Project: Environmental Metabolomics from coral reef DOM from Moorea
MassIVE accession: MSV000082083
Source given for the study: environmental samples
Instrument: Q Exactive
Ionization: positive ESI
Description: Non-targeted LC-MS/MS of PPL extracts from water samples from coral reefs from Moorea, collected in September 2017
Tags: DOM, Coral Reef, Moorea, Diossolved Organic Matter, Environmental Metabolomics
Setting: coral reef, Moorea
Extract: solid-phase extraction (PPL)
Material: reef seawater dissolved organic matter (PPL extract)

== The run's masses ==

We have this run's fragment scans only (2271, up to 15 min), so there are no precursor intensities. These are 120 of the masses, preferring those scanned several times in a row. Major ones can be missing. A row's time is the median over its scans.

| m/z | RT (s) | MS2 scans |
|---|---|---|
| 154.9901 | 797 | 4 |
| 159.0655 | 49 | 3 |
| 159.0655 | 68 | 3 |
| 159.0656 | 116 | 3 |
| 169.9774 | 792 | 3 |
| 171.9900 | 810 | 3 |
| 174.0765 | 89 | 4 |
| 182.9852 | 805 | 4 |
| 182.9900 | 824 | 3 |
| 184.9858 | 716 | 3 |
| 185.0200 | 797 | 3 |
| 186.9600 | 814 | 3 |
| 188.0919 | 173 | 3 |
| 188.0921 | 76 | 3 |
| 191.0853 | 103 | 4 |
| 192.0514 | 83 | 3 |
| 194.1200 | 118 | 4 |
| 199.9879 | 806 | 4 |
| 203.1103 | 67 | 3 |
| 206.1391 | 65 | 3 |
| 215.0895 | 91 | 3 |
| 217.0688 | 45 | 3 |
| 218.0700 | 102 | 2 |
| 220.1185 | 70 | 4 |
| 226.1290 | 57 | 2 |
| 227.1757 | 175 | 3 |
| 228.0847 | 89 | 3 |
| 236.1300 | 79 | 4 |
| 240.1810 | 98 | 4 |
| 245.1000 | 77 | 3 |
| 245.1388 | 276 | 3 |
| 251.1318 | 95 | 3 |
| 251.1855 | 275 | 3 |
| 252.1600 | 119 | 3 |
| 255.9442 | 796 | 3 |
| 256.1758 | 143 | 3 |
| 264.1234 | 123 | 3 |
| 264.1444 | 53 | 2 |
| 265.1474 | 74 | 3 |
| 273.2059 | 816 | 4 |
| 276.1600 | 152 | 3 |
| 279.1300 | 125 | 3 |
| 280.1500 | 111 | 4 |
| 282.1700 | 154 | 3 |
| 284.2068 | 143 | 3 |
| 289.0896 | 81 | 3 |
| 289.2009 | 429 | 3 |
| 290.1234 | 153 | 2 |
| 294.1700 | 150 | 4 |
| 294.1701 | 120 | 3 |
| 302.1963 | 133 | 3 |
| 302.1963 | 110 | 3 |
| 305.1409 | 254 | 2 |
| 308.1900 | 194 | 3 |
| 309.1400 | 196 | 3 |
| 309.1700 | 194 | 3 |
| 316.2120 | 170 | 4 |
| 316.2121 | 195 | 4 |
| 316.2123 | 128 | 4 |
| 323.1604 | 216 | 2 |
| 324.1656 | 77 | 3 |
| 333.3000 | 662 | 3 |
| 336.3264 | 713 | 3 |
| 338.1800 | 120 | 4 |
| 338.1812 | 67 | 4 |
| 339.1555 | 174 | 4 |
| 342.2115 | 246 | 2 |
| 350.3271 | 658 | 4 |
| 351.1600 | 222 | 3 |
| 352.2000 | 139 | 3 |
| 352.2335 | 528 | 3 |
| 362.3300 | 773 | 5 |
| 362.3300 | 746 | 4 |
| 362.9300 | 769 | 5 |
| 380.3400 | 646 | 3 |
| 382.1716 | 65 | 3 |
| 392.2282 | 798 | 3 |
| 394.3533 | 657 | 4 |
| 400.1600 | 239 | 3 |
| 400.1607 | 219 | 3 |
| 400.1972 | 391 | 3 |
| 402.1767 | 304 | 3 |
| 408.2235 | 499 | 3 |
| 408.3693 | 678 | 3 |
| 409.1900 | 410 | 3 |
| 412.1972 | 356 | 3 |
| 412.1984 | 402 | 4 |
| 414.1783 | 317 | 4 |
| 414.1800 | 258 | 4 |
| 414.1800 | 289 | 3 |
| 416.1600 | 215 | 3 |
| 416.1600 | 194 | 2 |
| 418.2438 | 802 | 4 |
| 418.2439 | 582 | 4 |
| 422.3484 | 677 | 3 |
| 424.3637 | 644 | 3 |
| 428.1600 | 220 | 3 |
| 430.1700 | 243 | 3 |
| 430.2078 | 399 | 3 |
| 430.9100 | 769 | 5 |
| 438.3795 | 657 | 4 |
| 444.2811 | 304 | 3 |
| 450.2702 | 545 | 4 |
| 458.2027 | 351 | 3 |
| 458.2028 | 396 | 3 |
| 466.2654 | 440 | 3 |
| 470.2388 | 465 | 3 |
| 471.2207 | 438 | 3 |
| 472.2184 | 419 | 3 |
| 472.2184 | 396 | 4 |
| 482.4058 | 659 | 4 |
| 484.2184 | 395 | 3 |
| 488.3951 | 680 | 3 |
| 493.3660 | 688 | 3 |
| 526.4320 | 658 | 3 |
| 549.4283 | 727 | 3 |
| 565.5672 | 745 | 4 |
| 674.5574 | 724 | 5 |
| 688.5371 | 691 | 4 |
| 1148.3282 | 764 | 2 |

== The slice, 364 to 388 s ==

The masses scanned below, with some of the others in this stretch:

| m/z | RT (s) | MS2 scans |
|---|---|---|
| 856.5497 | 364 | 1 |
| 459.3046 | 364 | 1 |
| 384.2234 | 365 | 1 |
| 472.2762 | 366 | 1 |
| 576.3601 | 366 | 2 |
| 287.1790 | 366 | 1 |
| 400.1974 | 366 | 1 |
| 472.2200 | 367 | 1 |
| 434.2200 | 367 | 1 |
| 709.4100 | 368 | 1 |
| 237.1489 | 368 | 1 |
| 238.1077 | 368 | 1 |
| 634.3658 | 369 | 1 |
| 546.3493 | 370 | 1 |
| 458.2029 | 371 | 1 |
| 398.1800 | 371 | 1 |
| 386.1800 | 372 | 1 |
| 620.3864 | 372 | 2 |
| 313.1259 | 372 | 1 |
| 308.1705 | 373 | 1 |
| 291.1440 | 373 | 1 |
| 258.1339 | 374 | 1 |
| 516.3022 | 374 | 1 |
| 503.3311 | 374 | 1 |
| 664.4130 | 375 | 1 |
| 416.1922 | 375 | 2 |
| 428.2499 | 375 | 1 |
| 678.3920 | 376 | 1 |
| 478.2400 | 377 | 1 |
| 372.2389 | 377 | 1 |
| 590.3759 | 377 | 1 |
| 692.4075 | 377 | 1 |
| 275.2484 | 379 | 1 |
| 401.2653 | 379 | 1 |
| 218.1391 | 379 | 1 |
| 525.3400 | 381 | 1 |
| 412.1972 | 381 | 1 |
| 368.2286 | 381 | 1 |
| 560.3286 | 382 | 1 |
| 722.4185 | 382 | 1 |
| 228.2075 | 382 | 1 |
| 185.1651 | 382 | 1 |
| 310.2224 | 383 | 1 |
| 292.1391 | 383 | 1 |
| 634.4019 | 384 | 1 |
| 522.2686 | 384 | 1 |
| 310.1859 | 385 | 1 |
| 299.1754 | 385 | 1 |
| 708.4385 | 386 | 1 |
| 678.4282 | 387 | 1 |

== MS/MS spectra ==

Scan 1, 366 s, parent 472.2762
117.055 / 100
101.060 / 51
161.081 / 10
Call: C20H42NO11+; most likely C20H38O11 as [M+NH4]+. No structure assigned.
Candidates for C20H38O11 [M+NH4]+, with the chance of each:
- CCOC(=O)CCOCCOCCOCCOCCOCCOCCOCC(=O)OC, p=12%
- COC(=O)COCCOCCOCCOCCOCCOCCOCCOCC(C)=O (in silico), p=5%
- COC(=O)CCCOCCOCCOCCOCCOCCOCCOCC(=O)OC (in silico), p=3%
- other, p=80%
Fragment ions:
- 101.060: C5H9O2+
- 117.055: C5H9O3+
- 161.081: C7H13O4+

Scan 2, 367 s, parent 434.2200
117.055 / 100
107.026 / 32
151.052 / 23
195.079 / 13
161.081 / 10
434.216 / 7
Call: By mass alone: 161.081 C7H13O4+, 117.055 C5H9O3+. No formula scored well. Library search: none.

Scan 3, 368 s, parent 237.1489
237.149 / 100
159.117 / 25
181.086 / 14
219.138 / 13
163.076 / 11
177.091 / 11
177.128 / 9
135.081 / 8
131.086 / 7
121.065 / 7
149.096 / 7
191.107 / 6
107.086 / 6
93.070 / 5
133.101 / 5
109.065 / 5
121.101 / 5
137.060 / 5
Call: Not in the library, but it fragments like Zerumbone epoxide (CC1=CCCC2(C)OC2CC(C)(C)C=CC1=O) offset by +1.9793 = +O -CH2. 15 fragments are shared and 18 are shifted. Likely C14H20O3, observed as [M+H]+. The scaffold is a hypothesis.
Fragment ions:
- 107.086: C8H11+
- 109.065: C7H9O+
- 121.065: C8H9O+
- 121.101: C9H13+
- 131.086: C10H11+
- 133.101: C10H13+
- 135.081: C9H11O+
- 137.060: C8H9O2+
- 149.096: C10H13O+ loss of C4H8O2
- 159.117: C12H15+ loss of C2H6O3
- 163.076: C10H11O2+ loss of C4H10O
- 177.091: C11H13O2+ loss of C3H8O
- 177.128: C12H17O+ loss of C2H4O2
- 181.086: C10H13O3+ loss of C4H8
- 191.107: C12H15O2+ loss of C2H6O
- 219.138: C14H19O2+ loss of H2O
- 237.149: C14H21O3+ (precursor)

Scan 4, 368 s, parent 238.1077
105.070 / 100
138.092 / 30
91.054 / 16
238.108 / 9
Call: C12H16NO4+; most likely C12H15NO4 as [M+H]+. No structure assigned.
Fragment ions:
- 91.054: C7H7+
- 105.070: C8H9+
- 138.092: C8H12NO+
- 238.108: C12H16NO4+ (precursor)

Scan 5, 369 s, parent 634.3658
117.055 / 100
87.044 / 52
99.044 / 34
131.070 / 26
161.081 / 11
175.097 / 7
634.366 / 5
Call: C27H56NO15+; most likely C27H52O15 as [M+NH4]+. No structure assigned. Class: Carboxylic acids and derivatives.
Candidates for C27H52O15 [M+NH4]+, with the chance of each:
- COC(=O)CCOCCOCCOCCOCCOCCOCCOCCOCCOCCOCCOCCC(=O)O, p=23%
- COC(=O)CCOCCOCCOCCOCCOCCOCCOCCOCCOCCOCCOCC(=O)OC, p=20%
- CC(=O)OCCOCCOCCOCCOCCOCCOCCOCCOCCOCCOCCOCCC(=O)O, p=6%
- other, p=51%
Fragment ions:
- 87.044: C4H7O2+
- 99.044: C5H7O2+
- 117.055: C5H9O3+
- 131.070: C6H11O3+
- 161.081: C7H13O4+
- 175.097: C8H15O4+
- 634.366: C27H56NO15+ (precursor)

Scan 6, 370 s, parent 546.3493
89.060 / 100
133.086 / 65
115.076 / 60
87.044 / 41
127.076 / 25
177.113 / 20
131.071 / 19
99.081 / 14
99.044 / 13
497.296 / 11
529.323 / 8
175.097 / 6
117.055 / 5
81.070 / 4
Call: C24H52NO12+; most likely C24H48O12 as [M+NH4]+. No structure assigned. Class: Organooxygen compounds.
Fragment ions:
- 81.070: C6H9+
- 87.044: C4H7O2+
- 89.060: C4H9O2+
- 99.044: C5H7O2+
- 99.081: C6H11O+
- 115.076: C6H11O2+
- 117.055: C5H9O3+
- 127.076: C7H11O2+
- 131.071: C6H11O3+
- 133.086: C6H13O3+
- 175.097: C8H15O4+
- 177.113: C8H17O4+
- 497.296: C23H45O11+
- 529.323: C24H49O12+ loss of NH3

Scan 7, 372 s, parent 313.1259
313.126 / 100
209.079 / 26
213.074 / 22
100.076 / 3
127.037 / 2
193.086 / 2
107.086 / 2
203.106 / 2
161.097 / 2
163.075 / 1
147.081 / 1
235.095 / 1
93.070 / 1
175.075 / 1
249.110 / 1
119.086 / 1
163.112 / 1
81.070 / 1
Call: C13H22NaO7+; most likely C13H22O7 as [M+Na]+. No structure assigned.
Candidates for C13H22O7 [M+Na]+, with the chance of each:
- COC(=O)CC(C)OC(=O)CC(C)OC(=O)CC(C)O, p=11%
- other, p=89%
Fragment ions:
- 81.070: C6H9+
- 93.070: C7H9+
- 107.086: C8H11+
- 119.086: C9H11+
- 127.037: C4H8NaO3+
- 147.081: C10H11O+
- 161.097: C11H13O+
- 163.075: C10H11O2+
- 163.112: C11H15O+
- 175.075: C11H11O2+
- 193.086: C11H13O3+
- 209.079: C9H14NaO4+
- 213.074: C8H14NaO5+
- 249.110: C12H18NaO4+ loss of CH2O2 + H2O
- 313.126: C13H22NaO7+ (precursor)

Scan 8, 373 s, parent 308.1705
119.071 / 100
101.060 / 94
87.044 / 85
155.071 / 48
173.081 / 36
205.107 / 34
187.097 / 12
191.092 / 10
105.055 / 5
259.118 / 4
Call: Comes out with scan 7, and together they fit one molecule, C13H22O7, as [M+Na]+ there and [M+NH4]+ here. Tentatively COC(=O)CC(C)OC(=O)CC(C)OC(=O)CC(C)O (C13H22O7, [M+NH4]+). Class: Carboxylic acids and derivatives.
Candidates for C13H22O7 [M+NH4]+, with the chance of each:
- COC(=O)CC(C)OC(=O)CC(C)OC(=O)CC(C)O, p=51%
- other, p=49%
Fragment ions:
- 87.044: C4H7O2+
- 101.060: C5H9O2+
- 105.055: C4H9O3+
- 119.071: C5H11O3+
- 155.071: C8H11O3+
- 173.081: C8H13O4+
- 187.097: C9H15O4+
- 191.092: C8H15O5+
- 205.107: C9H17O5+
- 259.118: C12H19O6+

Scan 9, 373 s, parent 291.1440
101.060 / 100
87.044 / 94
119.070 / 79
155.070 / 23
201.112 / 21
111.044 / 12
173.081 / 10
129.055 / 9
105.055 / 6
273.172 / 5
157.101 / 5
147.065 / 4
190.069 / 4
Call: Comes out with scan 8, and together they fit one molecule, C13H22O7, as [M+NH4]+ there and [M+H]+ here. That would make the ion C13H23O7+.
Fragment ions:
- 87.044: C4H7O2+
- 101.060: C5H9O2+
- 105.055: C4H9O3+
- 111.044: C6H7O2+
- 119.070: C5H11O3+
- 129.055: C6H9O3+
- 147.065: C6H11O4+
- 155.070: C8H11O3+
- 157.101: C12H13+
- 173.081: C8H13O4+
- 201.112: C10H17O4+ loss of C3H6O3

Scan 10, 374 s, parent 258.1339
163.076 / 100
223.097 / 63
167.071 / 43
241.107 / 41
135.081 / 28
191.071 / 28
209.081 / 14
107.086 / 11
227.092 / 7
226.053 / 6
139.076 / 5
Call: C12H20NO5+; most likely C12H16O5 as [M+NH4]+. No structure assigned.
Fragment ions:
- 107.086: C8H11+
- 135.081: C9H11O+
- 139.076: C8H11O2+
- 163.076: C10H11O2+
- 167.071: C9H11O3+ loss of C3H9NO2
- 191.071: C11H11O3+
- 209.081: C11H13O4+
- 223.097: C12H15O4+ loss of H2O + NH3
- 227.092: C11H15O5+ loss of CH5N
- 241.107: C12H17O5+ loss of NH3

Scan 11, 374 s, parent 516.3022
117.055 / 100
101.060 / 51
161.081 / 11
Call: C22H46NO12+; most likely C22H42O12 as [M+NH4]+. No structure assigned. Class: Carboxylic acids and derivatives.
Candidates for C22H42O12 [M+NH4]+, with the chance of each:
- CCOC(=O)CCOCCOCCOCCOCCOCCOCCOCCOCC(=O)OC, p=6%
- COC(=O)COCCOCCOCCOCCOCCOCCOCCOCCOCC(C)=O (in silico), p=5%
- COC(=O)CCCOCCOCCOCCOCCOCCOCCOCCOCC(=O)OC (in silico), p=3%
- other, p=86%
Fragment ions:
- 101.060: C5H9O2+
- 117.055: C5H9O3+
- 161.081: C7H13O4+

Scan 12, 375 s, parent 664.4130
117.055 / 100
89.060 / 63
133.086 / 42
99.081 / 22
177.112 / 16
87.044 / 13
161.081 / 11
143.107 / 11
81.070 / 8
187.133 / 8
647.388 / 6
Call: C29H62NO15+; most likely C29H58O15 as [M+NH4]+. No structure assigned.
Fragment ions:
- 81.070: C6H9+
- 87.044: C4H7O2+
- 89.060: C4H9O2+
- 99.081: C6H11O+
- 117.055: C5H9O3+
- 133.086: C6H13O3+
- 143.107: C8H15O2+
- 161.081: C7H13O4+
- 177.112: C8H17O4+
- 187.133: C10H19O3+
- 647.388: C29H59O15+ loss of NH3

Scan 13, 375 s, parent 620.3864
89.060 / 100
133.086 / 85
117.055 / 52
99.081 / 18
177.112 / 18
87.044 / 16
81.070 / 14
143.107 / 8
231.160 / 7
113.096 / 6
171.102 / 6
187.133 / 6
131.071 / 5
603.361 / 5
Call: C27H58NO14+; most likely C27H54O14 as [M+NH4]+. No structure assigned.
Fragment ions:
- 81.070: C6H9+
- 87.044: C4H7O2+
- 89.060: C4H9O2+
- 99.081: C6H11O+
- 113.096: C7H13O+
- 117.055: C5H9O3+
- 131.071: C6H11O3+
- 133.086: C6H13O3+
- 143.107: C8H15O2+
- 171.102: C9H15O3+
- 177.112: C8H17O4+
- 187.133: C10H19O3+
- 231.160: C12H23O4+
- 603.361: C27H55O14+ loss of NH3

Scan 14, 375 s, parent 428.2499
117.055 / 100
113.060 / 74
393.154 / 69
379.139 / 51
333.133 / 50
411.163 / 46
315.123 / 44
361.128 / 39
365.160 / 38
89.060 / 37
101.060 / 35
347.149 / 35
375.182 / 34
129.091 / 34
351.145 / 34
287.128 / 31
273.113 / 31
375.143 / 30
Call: Composition C18H38NO10+; not identified further. This scan alone may not settle the call. Much of the strong signal is not assigned to this ion.

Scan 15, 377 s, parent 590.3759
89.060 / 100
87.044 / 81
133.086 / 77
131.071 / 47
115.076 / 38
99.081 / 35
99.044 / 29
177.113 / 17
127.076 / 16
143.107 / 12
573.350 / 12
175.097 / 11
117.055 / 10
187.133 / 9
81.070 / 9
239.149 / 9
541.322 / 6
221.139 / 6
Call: C26H56NO13+; most likely C26H52O13 as [M+NH4]+. No structure assigned.
Fragment ions:
- 81.070: C6H9+
- 87.044: C4H7O2+
- 89.060: C4H9O2+
- 99.044: C5H7O2+
- 99.081: C6H11O+
- 115.076: C6H11O2+
- 117.055: C5H9O3+
- 127.076: C7H11O2+
- 131.071: C6H11O3+
- 133.086: C6H13O3+
- 143.107: C8H15O2+
- 175.097: C8H15O4+
- 177.113: C8H17O4+
- 187.133: C10H19O3+
- 221.139: C10H21O5+
- 239.149: C10H23O6+
- 541.322: C25H49O12+
- 573.350: C26H53O13+ loss of NH3

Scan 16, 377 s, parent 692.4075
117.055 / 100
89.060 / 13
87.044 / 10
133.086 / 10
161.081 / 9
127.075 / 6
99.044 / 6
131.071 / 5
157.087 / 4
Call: C30H62NO16+; most likely C30H58O16 as [M+NH4]+. No structure assigned.
Fragment ions:
- 87.044: C4H7O2+
- 89.060: C4H9O2+
- 99.044: C5H7O2+
- 117.055: C5H9O3+
- 127.075: C7H11O2+
- 131.071: C6H11O3+
- 133.086: C6H13O3+
- 157.087: C8H13O3+
- 161.081: C7H13O4+

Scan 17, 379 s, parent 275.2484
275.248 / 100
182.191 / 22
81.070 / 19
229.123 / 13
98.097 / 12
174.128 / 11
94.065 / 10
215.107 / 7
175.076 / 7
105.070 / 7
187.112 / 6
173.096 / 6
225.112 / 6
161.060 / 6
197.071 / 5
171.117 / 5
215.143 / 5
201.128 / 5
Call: Tentative composition C18H31N2+.

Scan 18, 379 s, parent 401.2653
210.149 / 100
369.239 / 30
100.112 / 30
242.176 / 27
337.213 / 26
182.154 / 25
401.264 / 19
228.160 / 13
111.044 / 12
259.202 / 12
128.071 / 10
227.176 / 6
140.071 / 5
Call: C20H37N2O6+; most likely C20H36N2O6 as [M+H]+. No structure assigned. Class: Fatty Acyls.
Candidates for C20H36N2O6 [M+H]+, with the chance of each:
- COC(=O)CCCCC(=O)NCCCCCCNC(=O)CCCCC(=O)OC, p=24%
- O=C(O)CCCCCC(=O)NCCCCCCNC(=O)CCCCCC(=O)O, p=3%
- other, p=73%
Fragment ions:
- 100.112: C6H14N+
- 111.044: C6H7O2+
- 128.071: C6H10NO2+
- 140.071: C7H10NO2+
- 182.154: C11H20NO+
- 210.149: C12H20NO2+
- 227.176: C12H23N2O2+
- 228.160: C12H22NO3+
- 242.176: C13H24NO3+
- 259.202: C13H27N2O3+
- 337.213: C18H29N2O4+
- 369.239: C19H33N2O5+ loss of CH4O
- 401.264: C20H37N2O6+ (precursor)

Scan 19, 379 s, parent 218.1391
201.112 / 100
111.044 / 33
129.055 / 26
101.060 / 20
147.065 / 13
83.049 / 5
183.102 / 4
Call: Composition C10H20NO4+; not identified further.
Fragment ions:
- 83.049: C5H7O+
- 101.060: C5H9O2+
- 111.044: C6H7O2+
- 129.055: C6H9O3+ loss of C4H11NO
- 147.065: C6H11O4+ loss of C4H9N
- 183.102: C10H15O3+ loss of H2O + NH3
- 201.112: C10H17O4+ loss of NH3

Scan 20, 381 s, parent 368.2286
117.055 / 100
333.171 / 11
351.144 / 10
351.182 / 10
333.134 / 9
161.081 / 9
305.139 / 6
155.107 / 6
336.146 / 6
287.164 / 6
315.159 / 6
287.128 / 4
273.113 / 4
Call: By mass alone: 161.081 C7H13O4+, 155.107 C9H15O2+, 117.055 C5H9O3+. No formula scored well. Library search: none.

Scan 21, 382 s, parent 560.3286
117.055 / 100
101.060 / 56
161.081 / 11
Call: C24H50NO13+; most likely C24H46O13 as [M+NH4]+. No structure assigned. Class: Carboxylic acids and derivatives.
Candidates for C24H46O13 [M+NH4]+, with the chance of each:
- CCOC(=O)CCOCCOCCOCCOCCOCCOCCOCCOCCOCC(=O)OC, p=10%
- COC(=O)CCCOCCOCCOCCOCCOCCOCCOCCOCCOCC(=O)OC (in silico), p=4%
- COC(=O)COCCOCCOCCOCCOCCOCCOCCOCCOCCOCC(C)=O (in silico), p=3%
- other, p=83%
Fragment ions:
- 101.060: C5H9O2+
- 117.055: C5H9O3+
- 161.081: C7H13O4+

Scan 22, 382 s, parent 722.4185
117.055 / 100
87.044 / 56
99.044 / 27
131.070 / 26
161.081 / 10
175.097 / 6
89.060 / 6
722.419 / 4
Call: [M+NH4]+ of C31H60O17; a weak lead is COC(=O)CCOCCOCCOCCOCCOCCOCCOCCOCCOCCOCCOCCOCCOCC(=O)OC or something close to it. Class: Carboxylic acids and derivatives.
Candidates for C31H60O17 [M+NH4]+, with the chance of each:
- COC(=O)CCOCCOCCOCCOCCOCCOCCOCCOCCOCCOCCOCCOCCOCC(=O)OC, p=28%
- COC(=O)CCOCCOCCOCCOCCOCCOCCOCCOCCOCCOCCOCCOCCOCCC(=O)O, p=22%
- other, p=50%
Fragment ions:
- 87.044: C4H7O2+
- 89.060: C4H9O2+
- 99.044: C5H7O2+
- 117.055: C5H9O3+
- 131.070: C6H11O3+
- 161.081: C7H13O4+
- 175.097: C8H15O4+
- 722.419: C31H64NO17+ (precursor)

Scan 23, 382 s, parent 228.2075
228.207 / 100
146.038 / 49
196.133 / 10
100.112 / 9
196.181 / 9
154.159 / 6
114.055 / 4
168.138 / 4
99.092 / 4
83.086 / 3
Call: Tentative composition C12H26N3O+. This scan alone may not settle the call.

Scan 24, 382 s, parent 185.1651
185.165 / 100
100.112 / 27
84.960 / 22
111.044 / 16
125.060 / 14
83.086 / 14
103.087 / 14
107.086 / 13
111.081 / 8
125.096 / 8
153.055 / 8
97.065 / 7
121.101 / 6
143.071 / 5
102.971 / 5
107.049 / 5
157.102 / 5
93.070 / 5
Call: Composition C10H21N2O+; not identified further.
Fragment ions:
- 83.086: C6H11+
- 93.070: C7H9+
- 97.065: C6H9O+ loss of C4H12N2
- 100.112: C6H14N+ loss of C4H7NO
- 103.087: C4H11N2O+ loss of C6H10
- 107.086: C8H11+
- 111.081: C7H11O+ loss of C3H10N2
- 121.101: C9H13+
- 125.096: C8H13O+ loss of C2H8N2
- 185.165: C10H21N2O+ (precursor)

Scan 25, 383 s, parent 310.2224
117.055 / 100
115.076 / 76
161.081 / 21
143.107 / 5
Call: Tentative composition C14H32NO6+. This ion alone may not settle the call.
Fragment ions:
- 115.076: C6H11O2+
- 117.055: C5H9O3+
- 143.107: C8H15O2+
- 161.081: C7H13O4+

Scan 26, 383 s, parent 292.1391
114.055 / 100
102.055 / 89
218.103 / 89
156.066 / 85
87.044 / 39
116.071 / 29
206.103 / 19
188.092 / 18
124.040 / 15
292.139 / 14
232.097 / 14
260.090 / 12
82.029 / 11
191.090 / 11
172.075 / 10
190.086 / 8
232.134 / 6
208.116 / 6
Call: C12H22NO7+; most likely C12H21NO7 as [M+H]+. No structure assigned.
Fragment ions:
- 82.029: C4H4NO+
- 87.044: C4H7O2+
- 102.055: C4H8NO2+
- 114.055: C5H8NO2+
- 116.071: C5H10NO2+
- 124.040: C6H6NO2+
- 156.066: C7H10NO3+
- 188.092: C8H14NO4+
- 190.086: C11H12NO2+
- 206.103: C8H16NO5+ loss of C4H6O2
- 218.103: C9H16NO5+ loss of C3H6O2
- 260.090: C11H16O7+•
- 292.139: C12H22NO7+ (precursor)

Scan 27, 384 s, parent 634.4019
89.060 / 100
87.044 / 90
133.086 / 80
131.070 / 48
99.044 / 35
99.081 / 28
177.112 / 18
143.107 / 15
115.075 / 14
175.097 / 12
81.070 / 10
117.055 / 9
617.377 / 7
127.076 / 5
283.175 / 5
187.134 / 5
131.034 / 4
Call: C28H60NO14+; most likely C28H56O14 as [M+NH4]+. No structure assigned.
Fragment ions:
- 81.070: C6H9+
- 87.044: C4H7O2+
- 89.060: C4H9O2+
- 99.044: C5H7O2+
- 99.081: C6H11O+
- 115.075: C6H11O2+
- 117.055: C5H9O3+
- 127.076: C7H11O2+
- 131.034: C5H7O4+
- 131.070: C6H11O3+
- 133.086: C6H13O3+
- 143.107: C8H15O2+
- 175.097: C8H15O4+
- 177.112: C8H17O4+
- 187.134: C10H19O3+
- 283.175: C12H27O7+

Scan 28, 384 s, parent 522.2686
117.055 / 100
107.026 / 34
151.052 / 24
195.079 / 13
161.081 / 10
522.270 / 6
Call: By mass alone: 161.081 C7H13O4+, 117.055 C5H9O3+. Candidate ion formulas, none certain: C20H45NO12P+, score 0.10. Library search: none.

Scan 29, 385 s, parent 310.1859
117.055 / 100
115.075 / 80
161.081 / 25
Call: Tentative composition C13H28NO7+.
Fragment ions:
- 115.075: C6H11O2+
- 117.055: C5H9O3+
- 161.081: C7H13O4+

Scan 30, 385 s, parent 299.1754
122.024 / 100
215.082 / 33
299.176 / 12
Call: Composition C18H23N2O2+; not identified further. Class: Benzene and substituted derivatives.
Fragment ions:
- 122.024: C6H4NO2+
- 215.082: C12H11N2O2+ loss of C6H12
- 299.176: C18H23N2O2+ (precursor)

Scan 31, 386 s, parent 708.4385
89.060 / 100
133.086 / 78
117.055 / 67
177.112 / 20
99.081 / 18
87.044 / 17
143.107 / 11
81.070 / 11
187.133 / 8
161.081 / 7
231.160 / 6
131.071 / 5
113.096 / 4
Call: Tentative composition C31H66NO16+.
Fragment ions:
- 81.070: C6H9+
- 87.044: C4H7O2+
- 89.060: C4H9O2+
- 99.081: C6H11O+
- 113.096: C7H13O+
- 117.055: C5H9O3+
- 131.071: C6H11O3+
- 133.086: C6H13O3+
- 143.107: C8H15O2+
- 161.081: C7H13O4+
- 177.112: C8H17O4+
- 187.133: C10H19O3+
- 231.160: C12H23O4+

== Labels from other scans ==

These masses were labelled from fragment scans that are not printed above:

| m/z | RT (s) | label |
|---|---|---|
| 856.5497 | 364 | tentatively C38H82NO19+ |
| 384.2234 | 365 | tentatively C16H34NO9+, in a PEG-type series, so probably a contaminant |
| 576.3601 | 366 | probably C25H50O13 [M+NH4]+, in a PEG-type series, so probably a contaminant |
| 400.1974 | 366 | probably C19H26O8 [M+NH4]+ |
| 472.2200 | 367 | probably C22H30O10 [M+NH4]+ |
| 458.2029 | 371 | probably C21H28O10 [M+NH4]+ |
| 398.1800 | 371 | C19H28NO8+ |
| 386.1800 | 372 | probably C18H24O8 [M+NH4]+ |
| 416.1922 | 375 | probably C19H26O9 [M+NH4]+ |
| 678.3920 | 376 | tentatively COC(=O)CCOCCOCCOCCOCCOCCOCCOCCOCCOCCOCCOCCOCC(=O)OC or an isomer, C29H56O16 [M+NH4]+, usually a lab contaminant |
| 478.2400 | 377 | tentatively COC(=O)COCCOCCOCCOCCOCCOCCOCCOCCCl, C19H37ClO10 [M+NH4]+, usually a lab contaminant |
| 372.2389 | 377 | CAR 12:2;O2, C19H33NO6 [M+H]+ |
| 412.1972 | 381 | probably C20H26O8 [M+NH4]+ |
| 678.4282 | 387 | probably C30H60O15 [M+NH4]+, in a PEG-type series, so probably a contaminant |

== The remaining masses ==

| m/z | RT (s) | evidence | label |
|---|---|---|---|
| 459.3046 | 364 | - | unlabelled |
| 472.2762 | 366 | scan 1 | probably C20H38O11 [M+NH4]+, in a PEG-type series, so probably a contaminant |
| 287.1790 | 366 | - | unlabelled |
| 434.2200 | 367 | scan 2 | unlabelled |
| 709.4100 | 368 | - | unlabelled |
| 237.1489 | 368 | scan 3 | probably C14H20O3 [M+H]+ |
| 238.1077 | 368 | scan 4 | probably C12H15NO4 [M+H]+ |
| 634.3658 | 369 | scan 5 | probably C27H52O15 [M+NH4]+, in a PEG-type series, so probably a contaminant |
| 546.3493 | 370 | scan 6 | probably C24H48O12 [M+NH4]+, in a PEG-type series, so probably a contaminant |
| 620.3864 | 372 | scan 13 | probably C27H54O14 [M+NH4]+, in a PEG-type series, so probably a contaminant |
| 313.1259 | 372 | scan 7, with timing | probably [M+Na]+ of the molecule that gives 308.1705 (tentatively COC(=O)CC(C)OC(=O)CC(C)OC(=O)CC(C)O) |
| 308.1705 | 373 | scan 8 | tentatively COC(=O)CC(C)OC(=O)CC(C)OC(=O)CC(C)O, C13H22O7 [M+NH4]+ |
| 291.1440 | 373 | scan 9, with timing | probably [M+H]+ of the molecule that gives 308.1705 (tentatively COC(=O)CC(C)OC(=O)CC(C)OC(=O)CC(C)O) |
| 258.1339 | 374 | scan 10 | probably C12H16O5 [M+NH4]+ |
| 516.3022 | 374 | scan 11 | probably C22H42O12 [M+NH4]+, in a PEG-type series, so probably a contaminant |
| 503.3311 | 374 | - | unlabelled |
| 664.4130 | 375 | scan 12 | probably C29H58O15 [M+NH4]+, in a PEG-type series, so probably a contaminant |
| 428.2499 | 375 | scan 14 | probably C18H38NO10+ (the spectrum may be mixed), in a PEG-type series, so probably a contaminant |
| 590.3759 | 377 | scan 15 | probably C26H52O13 [M+NH4]+, in a PEG-type series, so probably a contaminant |
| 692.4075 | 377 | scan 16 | probably C30H58O16 [M+NH4]+ |
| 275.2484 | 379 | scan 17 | tentatively C18H31N2+ |
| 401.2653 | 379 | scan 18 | probably C20H36N2O6 [M+H]+ |
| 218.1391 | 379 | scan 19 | C10H20NO4+ |
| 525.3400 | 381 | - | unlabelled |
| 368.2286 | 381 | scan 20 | unlabelled |
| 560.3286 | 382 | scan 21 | probably C24H46O13 [M+NH4]+, in a PEG-type series, so probably a contaminant |
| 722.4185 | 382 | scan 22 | tentatively COC(=O)CCOCCOCCOCCOCCOCCOCCOCCOCCOCCOCCOCCOCCOCC(=O)OC or an isomer, C31H60O17 [M+NH4]+, usually a lab contaminant |
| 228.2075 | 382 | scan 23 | tentatively C12H26N3O+ |
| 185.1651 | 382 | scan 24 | C10H21N2O+ |
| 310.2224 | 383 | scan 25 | tentatively C14H32NO6+ |
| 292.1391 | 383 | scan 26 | probably C12H21NO7 [M+H]+ |
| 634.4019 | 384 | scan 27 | probably C28H56O14 [M+NH4]+, in a PEG-type series, so probably a contaminant |
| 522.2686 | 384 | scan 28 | unlabelled |
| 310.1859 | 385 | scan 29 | tentatively C13H28NO7+ |
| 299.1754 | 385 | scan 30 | C18H23N2O2+ |
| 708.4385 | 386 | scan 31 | tentatively C31H66NO16+, in a PEG-type series, so probably a contaminant |

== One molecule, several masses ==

- At 373 s, 3 masses probably come from one molecule, tentatively COC(=O)CC(C)OC(=O)CC(C)OC(=O)CC(C)O (C13H22O7): 308.1705 [M+NH4]+, 291.1440 [M+H]+ and 313.1259 [M+Na]+.